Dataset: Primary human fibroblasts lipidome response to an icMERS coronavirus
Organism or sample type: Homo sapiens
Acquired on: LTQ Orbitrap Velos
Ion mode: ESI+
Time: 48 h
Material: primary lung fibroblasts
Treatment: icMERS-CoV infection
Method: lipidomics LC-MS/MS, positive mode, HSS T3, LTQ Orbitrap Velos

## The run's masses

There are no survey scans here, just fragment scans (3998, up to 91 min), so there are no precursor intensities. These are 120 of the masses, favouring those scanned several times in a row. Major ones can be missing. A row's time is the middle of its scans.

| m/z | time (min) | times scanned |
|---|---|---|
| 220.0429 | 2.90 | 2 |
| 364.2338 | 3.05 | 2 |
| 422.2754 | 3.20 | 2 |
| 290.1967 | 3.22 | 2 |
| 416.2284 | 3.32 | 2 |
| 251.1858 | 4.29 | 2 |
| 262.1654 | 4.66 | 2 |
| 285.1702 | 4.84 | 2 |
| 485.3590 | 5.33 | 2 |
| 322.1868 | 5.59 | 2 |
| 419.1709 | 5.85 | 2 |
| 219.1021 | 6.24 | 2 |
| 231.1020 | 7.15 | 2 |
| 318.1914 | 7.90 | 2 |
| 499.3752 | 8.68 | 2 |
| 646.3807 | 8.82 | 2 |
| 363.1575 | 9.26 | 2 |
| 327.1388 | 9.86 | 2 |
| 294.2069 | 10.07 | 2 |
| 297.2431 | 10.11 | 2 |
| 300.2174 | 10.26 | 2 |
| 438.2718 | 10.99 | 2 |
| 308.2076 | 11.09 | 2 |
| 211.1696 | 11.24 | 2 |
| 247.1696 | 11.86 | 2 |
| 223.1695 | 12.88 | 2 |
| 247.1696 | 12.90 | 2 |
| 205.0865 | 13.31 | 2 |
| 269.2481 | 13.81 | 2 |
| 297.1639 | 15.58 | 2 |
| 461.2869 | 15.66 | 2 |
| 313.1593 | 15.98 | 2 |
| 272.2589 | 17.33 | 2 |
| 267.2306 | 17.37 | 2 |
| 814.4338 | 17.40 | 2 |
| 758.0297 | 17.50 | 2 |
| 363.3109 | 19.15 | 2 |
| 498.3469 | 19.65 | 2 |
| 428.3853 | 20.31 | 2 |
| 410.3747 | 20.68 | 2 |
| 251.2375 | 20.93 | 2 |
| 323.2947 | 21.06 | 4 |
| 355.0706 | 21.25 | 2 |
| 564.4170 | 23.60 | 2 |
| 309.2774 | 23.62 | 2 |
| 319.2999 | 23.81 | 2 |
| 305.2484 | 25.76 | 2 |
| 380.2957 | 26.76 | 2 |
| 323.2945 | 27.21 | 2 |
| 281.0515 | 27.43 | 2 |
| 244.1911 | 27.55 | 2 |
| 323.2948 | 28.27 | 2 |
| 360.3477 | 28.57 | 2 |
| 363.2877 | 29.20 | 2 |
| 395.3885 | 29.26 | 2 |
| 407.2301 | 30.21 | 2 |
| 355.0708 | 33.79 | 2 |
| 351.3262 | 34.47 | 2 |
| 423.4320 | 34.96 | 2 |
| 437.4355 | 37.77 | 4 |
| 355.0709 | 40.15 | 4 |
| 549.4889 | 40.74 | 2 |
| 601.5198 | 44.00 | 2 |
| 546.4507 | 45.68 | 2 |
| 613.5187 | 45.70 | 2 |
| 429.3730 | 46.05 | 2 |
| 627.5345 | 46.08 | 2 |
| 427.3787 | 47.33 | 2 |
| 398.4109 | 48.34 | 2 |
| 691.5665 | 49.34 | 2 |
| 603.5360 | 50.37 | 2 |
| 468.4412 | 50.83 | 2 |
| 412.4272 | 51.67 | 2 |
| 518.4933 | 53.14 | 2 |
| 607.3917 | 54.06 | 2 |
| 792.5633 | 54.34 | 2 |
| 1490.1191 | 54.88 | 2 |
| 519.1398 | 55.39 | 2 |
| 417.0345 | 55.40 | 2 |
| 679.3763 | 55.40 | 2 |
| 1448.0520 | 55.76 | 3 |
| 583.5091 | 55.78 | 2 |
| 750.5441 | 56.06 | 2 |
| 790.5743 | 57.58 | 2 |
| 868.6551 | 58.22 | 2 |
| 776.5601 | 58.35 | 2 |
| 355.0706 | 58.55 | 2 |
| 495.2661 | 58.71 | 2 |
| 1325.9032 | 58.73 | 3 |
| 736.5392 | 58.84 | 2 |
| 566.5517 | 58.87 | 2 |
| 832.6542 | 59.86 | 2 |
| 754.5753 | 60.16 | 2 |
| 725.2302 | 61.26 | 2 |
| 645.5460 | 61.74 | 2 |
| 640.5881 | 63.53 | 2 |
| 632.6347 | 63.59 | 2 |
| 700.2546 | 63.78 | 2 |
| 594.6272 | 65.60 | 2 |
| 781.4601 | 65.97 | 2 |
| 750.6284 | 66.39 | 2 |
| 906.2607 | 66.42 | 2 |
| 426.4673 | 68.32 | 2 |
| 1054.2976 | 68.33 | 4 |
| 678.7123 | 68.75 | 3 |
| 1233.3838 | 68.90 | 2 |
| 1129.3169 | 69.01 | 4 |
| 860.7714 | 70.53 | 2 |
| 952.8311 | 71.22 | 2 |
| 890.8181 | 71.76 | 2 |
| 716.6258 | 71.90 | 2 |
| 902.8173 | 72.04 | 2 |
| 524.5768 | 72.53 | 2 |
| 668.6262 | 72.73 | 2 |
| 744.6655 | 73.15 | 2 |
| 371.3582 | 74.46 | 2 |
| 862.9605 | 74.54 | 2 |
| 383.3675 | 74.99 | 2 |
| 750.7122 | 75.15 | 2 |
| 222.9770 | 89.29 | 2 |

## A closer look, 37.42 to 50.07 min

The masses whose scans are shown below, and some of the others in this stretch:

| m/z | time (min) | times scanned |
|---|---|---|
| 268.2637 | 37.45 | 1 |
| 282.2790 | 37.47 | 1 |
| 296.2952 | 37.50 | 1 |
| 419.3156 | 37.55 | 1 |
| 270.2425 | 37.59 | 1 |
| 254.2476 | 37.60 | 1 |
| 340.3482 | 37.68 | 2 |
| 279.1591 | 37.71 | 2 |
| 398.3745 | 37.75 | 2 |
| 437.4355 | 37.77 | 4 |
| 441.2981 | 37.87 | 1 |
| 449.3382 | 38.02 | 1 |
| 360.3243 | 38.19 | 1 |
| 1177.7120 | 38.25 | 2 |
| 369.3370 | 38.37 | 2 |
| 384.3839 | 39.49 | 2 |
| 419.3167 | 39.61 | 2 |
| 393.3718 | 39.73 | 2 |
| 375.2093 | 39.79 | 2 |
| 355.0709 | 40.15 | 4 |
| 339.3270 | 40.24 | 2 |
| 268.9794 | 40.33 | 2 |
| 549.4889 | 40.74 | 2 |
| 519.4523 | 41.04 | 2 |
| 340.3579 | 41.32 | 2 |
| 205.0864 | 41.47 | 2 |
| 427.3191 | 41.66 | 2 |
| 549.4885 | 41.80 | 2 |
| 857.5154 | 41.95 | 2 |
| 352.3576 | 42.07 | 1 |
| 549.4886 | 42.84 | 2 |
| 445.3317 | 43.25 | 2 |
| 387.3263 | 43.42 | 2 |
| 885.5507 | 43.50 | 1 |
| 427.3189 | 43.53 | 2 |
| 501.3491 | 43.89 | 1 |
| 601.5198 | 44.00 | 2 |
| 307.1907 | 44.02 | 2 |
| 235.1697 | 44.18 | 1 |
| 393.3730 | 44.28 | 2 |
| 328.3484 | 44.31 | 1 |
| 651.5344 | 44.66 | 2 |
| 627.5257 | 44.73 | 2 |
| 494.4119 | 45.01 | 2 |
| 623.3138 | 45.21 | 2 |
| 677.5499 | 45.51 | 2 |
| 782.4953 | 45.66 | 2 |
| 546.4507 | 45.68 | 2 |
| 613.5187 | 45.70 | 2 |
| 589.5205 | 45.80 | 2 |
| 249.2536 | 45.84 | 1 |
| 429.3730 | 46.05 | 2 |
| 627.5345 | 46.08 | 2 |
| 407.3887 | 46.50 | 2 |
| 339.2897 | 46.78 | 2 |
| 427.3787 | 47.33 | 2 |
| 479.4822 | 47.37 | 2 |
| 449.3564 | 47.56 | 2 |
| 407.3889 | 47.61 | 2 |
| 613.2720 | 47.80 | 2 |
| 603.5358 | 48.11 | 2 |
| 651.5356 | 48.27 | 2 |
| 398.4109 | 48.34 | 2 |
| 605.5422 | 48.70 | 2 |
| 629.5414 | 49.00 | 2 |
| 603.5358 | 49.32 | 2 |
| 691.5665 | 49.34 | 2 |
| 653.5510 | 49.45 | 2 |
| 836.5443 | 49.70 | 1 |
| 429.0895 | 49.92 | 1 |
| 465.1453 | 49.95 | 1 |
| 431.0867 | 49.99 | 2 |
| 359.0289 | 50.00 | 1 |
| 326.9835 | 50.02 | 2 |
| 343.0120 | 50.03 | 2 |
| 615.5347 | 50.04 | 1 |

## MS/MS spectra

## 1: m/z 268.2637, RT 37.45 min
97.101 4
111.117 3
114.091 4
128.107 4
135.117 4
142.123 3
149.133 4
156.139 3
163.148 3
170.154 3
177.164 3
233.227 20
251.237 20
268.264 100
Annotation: The ion is C17H34NO+.
Peak assignments: 268.264 = C17H34NO+ precursor | 251.237 = C17H31O+ loss of NH3 | 233.227 = C17H29+ loss of H2O + NH3 | 170.154 = C10H20NO+ loss of C7H14 | 156.139 = C9H18NO+ loss of C8H16 | 142.123 = C8H16NO+ loss of C9H18 | 135.117 = C10H15+ | 128.107 = C7H14NO+ loss of C10H20 | 114.091 = C6H12NO+ loss of C11H22 | 111.117 = C8H15+ loss of C9H19NO | 97.101 = C7H13+ loss of C10H21NO

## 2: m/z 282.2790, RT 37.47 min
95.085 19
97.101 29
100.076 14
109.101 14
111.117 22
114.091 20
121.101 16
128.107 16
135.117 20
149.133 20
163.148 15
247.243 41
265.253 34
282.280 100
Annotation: Tentatively the lipid FA 18:1 amide (C18H35NO, [M+H]+).
Peak assignments: 282.280 = C18H36NO+ precursor | 265.253 = C18H33O+ loss of NH3 | 247.243 = C18H31+ loss of H2O + NH3 | 149.133 = C11H17+ | 135.117 = C10H15+ | 128.107 = C7H14NO+ loss of C11H22 | 121.101 = C9H13+ | 114.091 = C6H12NO+ loss of C12H24 | 111.117 = C8H15+ loss of C10H21NO | 109.101 = C8H13+ loss of C10H23NO | 100.076 = C5H10NO+ loss of C13H26 | 97.101 = C7H13+ loss of C11H23NO | 95.085 = C7H11+ loss of C11H25NO

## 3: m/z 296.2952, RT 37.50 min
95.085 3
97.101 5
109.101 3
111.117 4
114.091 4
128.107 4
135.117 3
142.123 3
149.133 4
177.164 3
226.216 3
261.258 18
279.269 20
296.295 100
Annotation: The ion is C19H38NO+.
Peak assignments: 296.295 = C19H38NO+ precursor | 279.269 = C19H35O+ loss of NH3 | 261.258 = C19H33+ loss of H2O + NH3 | 226.216 = C14H28NO+ loss of C5H10 | 149.133 = C11H17+ | 142.123 = C8H16NO+ loss of C11H22 | 135.117 = C10H15+ | 128.107 = C7H14NO+ loss of C12H24 | 114.091 = C6H12NO+ loss of C13H26 | 111.117 = C8H15+ loss of C11H23NO | 109.101 = C8H13+ loss of C11H25NO | 97.101 = C7H13+ loss of C12H25NO | 95.085 = C7H11+

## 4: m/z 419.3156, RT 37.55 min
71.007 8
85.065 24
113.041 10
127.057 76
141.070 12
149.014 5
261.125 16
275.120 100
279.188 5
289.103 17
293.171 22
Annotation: Best ion formula, uncertain: C26H43O4+. This scan alone may not settle the call. Much of the strong signal is not assigned to this ion.

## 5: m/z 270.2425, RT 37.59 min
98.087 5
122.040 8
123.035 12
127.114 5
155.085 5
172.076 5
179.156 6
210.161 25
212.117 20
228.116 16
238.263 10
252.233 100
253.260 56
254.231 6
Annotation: The ion is C16H32NO2+.

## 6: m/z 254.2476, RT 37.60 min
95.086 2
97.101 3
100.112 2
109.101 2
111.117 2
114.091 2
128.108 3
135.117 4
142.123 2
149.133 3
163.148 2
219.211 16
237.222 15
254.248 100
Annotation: C16H32NO+; most likely C16H31NO as [M+H]+. No structure assigned. Class: Fatty Acyls.
Peak assignments: 254.248 = C16H32NO+ precursor | 237.222 = C16H29O+ loss of NH3 | 219.211 = C16H27+ loss of H2O + NH3 | 142.123 = C8H16NO+ loss of C8H16 | 135.117 = C10H15+ | 128.108 = C7H14NO+ loss of C9H18 | 114.091 = C6H12NO+ loss of C10H20 | 111.117 = C8H15+ loss of C8H17NO | 109.101 = C8H13+ loss of C8H19NO | 100.112 = C6H14N+ loss of C10H18O | 97.101 = C7H13+ loss of C9H19NO | 95.086 = C7H11+ loss of C9H21NO

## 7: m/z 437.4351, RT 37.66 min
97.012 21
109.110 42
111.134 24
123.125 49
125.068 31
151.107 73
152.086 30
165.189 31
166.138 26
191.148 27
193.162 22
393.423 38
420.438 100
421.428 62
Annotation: Best ion formula, uncertain: C29H57O2+. This scan alone may not settle the call. Much of the strong signal is not assigned to this ion.

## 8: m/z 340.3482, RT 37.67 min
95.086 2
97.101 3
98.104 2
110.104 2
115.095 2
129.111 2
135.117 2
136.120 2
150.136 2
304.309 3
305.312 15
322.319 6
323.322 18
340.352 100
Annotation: Precursor loses NH3 to 323.322, H2O + NH3 to 305.312. Low-mass fragments fit 135.117 C10H15+, 97.101 C7H13+, 95.086 C7H11+. No confident formula. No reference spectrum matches.

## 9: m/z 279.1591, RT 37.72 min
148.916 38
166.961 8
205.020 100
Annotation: The ion is C16H23O4+. This scan alone may not settle the call. Much of the strong signal is not assigned to this ion.

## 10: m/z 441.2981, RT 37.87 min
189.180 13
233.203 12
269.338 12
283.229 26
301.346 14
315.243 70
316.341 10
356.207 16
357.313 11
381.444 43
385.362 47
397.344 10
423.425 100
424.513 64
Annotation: Best ion formula, uncertain: C26H42NaO4+. Another ion of the same compound would help confirm this.

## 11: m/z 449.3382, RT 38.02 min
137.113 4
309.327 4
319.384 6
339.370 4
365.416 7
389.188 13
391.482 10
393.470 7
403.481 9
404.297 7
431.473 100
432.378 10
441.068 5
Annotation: Best ion formula, uncertain: C26H45N2O4+. This scan alone may not settle the call. Much of the strong signal is not assigned to this ion.

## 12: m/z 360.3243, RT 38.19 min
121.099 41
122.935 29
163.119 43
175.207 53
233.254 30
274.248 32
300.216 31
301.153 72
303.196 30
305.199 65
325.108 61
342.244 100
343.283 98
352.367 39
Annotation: The ion is C22H43NNaO+. Another ion of the same compound would help confirm this. Much of the strong signal is not assigned to this ion.

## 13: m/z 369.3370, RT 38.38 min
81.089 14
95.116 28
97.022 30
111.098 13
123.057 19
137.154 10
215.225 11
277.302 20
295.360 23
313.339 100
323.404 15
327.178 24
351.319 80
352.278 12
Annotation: The ion is C23H45O3+. This scan alone may not settle the call. Much of the strong signal is not assigned to this ion.

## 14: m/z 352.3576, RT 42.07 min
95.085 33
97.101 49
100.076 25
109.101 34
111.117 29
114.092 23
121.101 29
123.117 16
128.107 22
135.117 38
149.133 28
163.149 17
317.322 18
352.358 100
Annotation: C23H46NO+; most likely C23H45NO as [M+H]+. No structure assigned. Class: Fatty Acyls.
Peak assignments: 352.358 = C23H46NO+ precursor | 317.322 = C23H41+ loss of H2O + NH3 | 163.149 = C12H19+ | 149.133 = C11H17+ | 135.117 = C10H15+ | 128.107 = C7H14NO+ | 123.117 = C9H15+ | 121.101 = C9H13+ | 114.092 = C6H12NO+ | 111.117 = C8H15+ | 109.101 = C8H13+ | 100.076 = C5H10NO+ | 97.101 = C7H13+ | 95.085 = C7H11+

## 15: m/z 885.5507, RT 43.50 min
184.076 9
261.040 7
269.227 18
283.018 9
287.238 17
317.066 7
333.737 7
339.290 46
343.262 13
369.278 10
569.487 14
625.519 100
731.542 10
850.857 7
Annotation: [M+H]+ of PI 38:5, C47H81O13P.
Peak assignments: 339.290 = C21H39O3+ | 317.066 = C16H13O7+ | 287.238 = C20H31O+ | 269.227 = C20H29+ | 261.040 = C13H9O6+

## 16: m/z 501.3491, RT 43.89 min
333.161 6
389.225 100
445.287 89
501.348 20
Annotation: C31H50O3P+; most likely C31H49O3P as [M+H]+. No structure assigned. Class: Benzene and substituted derivatives.
Peak assignments: 501.348 = C31H50O3P+ precursor | 445.287 = C27H42O3P+ loss of C4H8 | 389.225 = C23H34O3P+ loss of C8H16 | 333.161 = C19H26O3P+ loss of C12H24

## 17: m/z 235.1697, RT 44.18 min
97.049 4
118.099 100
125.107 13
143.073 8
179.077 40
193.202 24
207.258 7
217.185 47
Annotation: Best ion formula, uncertain: C15H23O2+. Much of the strong signal is not assigned to this ion.

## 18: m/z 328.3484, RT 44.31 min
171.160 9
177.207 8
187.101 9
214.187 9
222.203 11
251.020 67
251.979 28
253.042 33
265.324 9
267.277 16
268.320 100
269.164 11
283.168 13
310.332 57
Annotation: No confident formula. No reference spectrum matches.

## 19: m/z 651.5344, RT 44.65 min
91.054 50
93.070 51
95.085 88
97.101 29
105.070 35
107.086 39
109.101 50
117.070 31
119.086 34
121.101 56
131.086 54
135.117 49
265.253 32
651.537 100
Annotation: C43H71O4+; most likely C43H72O5 as [M+H-H2O]+. No structure assigned. Class: Glycerolipids.
Peak assignments: 651.537 = C43H71O4+ precursor | 265.253 = C18H33O+ | 135.117 = C10H15+ | 131.086 = C10H11+ | 121.101 = C9H13+ | 119.086 = C9H11+ | 117.070 = C9H9+ | 109.101 = C8H13+ | 107.086 = C8H11+ | 105.070 = C8H9+ | 97.101 = C7H13+ | 95.085 = C7H11+ | 93.070 = C7H9+ | 91.054 = C7H7+

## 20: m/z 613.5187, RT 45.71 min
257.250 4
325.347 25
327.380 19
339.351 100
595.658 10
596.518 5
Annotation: Best ion formula, uncertain: C40H69O4+. Much of the strong signal is not assigned to this ion.

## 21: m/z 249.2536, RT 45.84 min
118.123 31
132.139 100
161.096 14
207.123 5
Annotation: Low-mass fragments fit 132.139 C7H18NO+, 118.123 C6H16NO+. No confident formula. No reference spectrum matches.

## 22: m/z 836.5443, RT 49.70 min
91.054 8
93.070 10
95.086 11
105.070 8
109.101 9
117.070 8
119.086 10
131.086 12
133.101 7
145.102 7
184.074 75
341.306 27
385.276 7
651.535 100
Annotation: PS 40:6, C46H78NO10P, [M+H]+; phosphatidylserine by its class-specific fragments. Sum composition; the individual chains are not resolved.
Peak assignments: 385.276 = C25H37O3+ | 341.306 = C21H41O3+ | 145.102 = C11H13+ | 133.101 = C10H13+ | 131.086 = C10H11+ | 119.086 = C9H11+ | 117.070 = C9H9+ | 109.101 = C8H13+ | 105.070 = C8H9+ | 95.086 = C7H11+ | 93.070 = C7H9+ | 91.054 = C7H7+

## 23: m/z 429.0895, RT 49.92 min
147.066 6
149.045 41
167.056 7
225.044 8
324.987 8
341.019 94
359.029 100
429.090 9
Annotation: Likely siloxane background ion.

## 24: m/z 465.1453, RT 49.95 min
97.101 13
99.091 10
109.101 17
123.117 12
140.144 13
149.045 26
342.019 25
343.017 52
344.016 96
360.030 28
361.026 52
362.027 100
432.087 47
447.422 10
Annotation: Low-mass fragments fit 140.144 C9H18N+, 123.117 C9H15+, 109.101 C8H13+, 99.091 C5H11N2+, 97.101 C7H13+. No confident formula. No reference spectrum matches.

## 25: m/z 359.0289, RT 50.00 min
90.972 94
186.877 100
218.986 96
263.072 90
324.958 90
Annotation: Likely inorganic or metal-containing ion.

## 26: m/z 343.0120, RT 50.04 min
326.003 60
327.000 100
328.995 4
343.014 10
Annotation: Likely inorganic or metal-containing ion. This scan alone may not settle the call.

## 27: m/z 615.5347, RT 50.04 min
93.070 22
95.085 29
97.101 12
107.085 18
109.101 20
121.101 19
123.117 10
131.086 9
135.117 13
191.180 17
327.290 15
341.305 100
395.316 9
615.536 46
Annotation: Best ion formula, uncertain: C40H71O4+. Class: Glycerolipids.
Peak assignments: 615.536 = C40H71O4+ precursor | 395.316 = C24H43O4+ | 341.305 = C21H41O3+ | 327.290 = C20H39O3+ | 191.180 = C14H23+ | 135.117 = C10H15+ | 131.086 = C10H11+ | 123.117 = C9H15+ | 121.101 = C9H13+ | 109.101 = C8H13+ | 107.085 = C8H11+ | 97.101 = C7H13+ | 95.085 = C7H11+ | 93.070 = C7H9+

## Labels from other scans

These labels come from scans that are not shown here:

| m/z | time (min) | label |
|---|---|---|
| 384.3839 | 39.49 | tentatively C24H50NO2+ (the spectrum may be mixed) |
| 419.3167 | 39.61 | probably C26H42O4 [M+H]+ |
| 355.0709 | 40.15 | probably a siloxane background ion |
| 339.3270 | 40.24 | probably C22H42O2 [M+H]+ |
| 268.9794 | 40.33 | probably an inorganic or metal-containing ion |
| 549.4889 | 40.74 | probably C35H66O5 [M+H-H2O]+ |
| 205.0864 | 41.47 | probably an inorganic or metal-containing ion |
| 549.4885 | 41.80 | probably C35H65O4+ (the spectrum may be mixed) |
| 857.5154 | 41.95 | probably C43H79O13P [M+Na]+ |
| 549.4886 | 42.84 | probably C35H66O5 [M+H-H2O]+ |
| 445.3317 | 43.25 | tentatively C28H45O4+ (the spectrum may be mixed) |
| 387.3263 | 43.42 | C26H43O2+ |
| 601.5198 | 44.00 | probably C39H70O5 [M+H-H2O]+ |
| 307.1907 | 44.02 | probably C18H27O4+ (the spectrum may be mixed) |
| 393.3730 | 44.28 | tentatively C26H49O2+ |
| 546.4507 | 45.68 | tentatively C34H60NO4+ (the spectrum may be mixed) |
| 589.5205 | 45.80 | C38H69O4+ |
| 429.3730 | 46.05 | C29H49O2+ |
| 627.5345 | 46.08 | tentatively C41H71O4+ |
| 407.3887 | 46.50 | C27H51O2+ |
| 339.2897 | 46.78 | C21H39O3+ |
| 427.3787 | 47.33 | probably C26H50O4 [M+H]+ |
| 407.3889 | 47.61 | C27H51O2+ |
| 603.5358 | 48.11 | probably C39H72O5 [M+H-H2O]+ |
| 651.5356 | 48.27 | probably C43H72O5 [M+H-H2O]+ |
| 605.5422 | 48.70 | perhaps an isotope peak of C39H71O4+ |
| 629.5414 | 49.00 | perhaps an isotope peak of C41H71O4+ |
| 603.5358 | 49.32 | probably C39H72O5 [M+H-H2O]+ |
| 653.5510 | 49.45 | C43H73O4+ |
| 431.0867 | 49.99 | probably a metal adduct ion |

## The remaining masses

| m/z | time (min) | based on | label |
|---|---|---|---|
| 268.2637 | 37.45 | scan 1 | C17H34NO+ |
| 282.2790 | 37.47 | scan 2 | tentatively FA 18:1 amide, C18H35NO [M+H]+, usually a lab contaminant |
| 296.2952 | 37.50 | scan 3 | C19H38NO+ |
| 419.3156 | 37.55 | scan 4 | tentatively C26H43O4+ (the spectrum may be mixed) |
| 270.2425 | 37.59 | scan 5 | probably C16H32NO2+ |
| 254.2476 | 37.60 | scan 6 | probably C16H31NO [M+H]+ |
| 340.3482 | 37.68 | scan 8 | unlabelled |
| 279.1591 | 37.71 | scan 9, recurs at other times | probably C16H23O4+ (the spectrum may be mixed) (perhaps background, or a peak's tail) |
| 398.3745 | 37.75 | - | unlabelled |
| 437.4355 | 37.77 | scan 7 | tentatively C29H57O2+ (the spectrum may be mixed) |
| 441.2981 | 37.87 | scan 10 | tentatively C26H42NaO4+ |
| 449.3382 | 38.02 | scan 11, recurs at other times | tentatively C26H45N2O4+ (the spectrum may be mixed) (perhaps background, or a peak's tail) |
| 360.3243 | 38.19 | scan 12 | probably C22H43NNaO+ (the spectrum may be mixed) |
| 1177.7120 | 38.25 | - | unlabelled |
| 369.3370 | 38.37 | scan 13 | probably C23H45O3+ (the spectrum may be mixed) |
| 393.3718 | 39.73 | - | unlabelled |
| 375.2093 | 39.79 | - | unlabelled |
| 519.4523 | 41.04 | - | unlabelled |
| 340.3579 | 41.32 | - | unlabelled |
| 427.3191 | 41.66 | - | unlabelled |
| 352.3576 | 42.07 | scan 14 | probably C23H45NO [M+H]+ |
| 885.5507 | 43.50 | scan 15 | PI 38:5, C47H81O13P [M+H]+ |
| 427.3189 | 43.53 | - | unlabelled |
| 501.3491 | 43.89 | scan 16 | probably C31H49O3P [M+H]+ |
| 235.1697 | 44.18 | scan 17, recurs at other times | tentatively C15H23O2+ (the spectrum may be mixed) (perhaps background, or a peak's tail) |
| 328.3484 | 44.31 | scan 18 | unlabelled |
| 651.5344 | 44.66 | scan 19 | probably C43H72O5 [M+H-H2O]+ |
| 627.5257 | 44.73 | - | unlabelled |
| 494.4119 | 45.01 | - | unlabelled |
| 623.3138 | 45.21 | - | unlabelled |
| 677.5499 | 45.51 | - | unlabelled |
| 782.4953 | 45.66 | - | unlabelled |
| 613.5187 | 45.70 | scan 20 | tentatively C40H69O4+ (the spectrum may be mixed) |
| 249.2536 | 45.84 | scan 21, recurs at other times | unlabelled (perhaps background, or a peak's tail) |
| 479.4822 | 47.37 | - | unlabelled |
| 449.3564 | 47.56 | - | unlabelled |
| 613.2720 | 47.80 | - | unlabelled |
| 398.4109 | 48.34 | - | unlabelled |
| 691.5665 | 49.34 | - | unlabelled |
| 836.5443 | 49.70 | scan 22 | PS 40:6, C46H78NO10P [M+H]+ |
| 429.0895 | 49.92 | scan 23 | probably a siloxane background ion |
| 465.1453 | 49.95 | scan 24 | unlabelled |
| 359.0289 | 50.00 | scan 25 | probably an inorganic or metal-containing ion |
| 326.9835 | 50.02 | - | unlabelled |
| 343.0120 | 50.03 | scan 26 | probably an inorganic or metal-containing ion |
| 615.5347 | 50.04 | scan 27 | tentatively C40H71O4+ |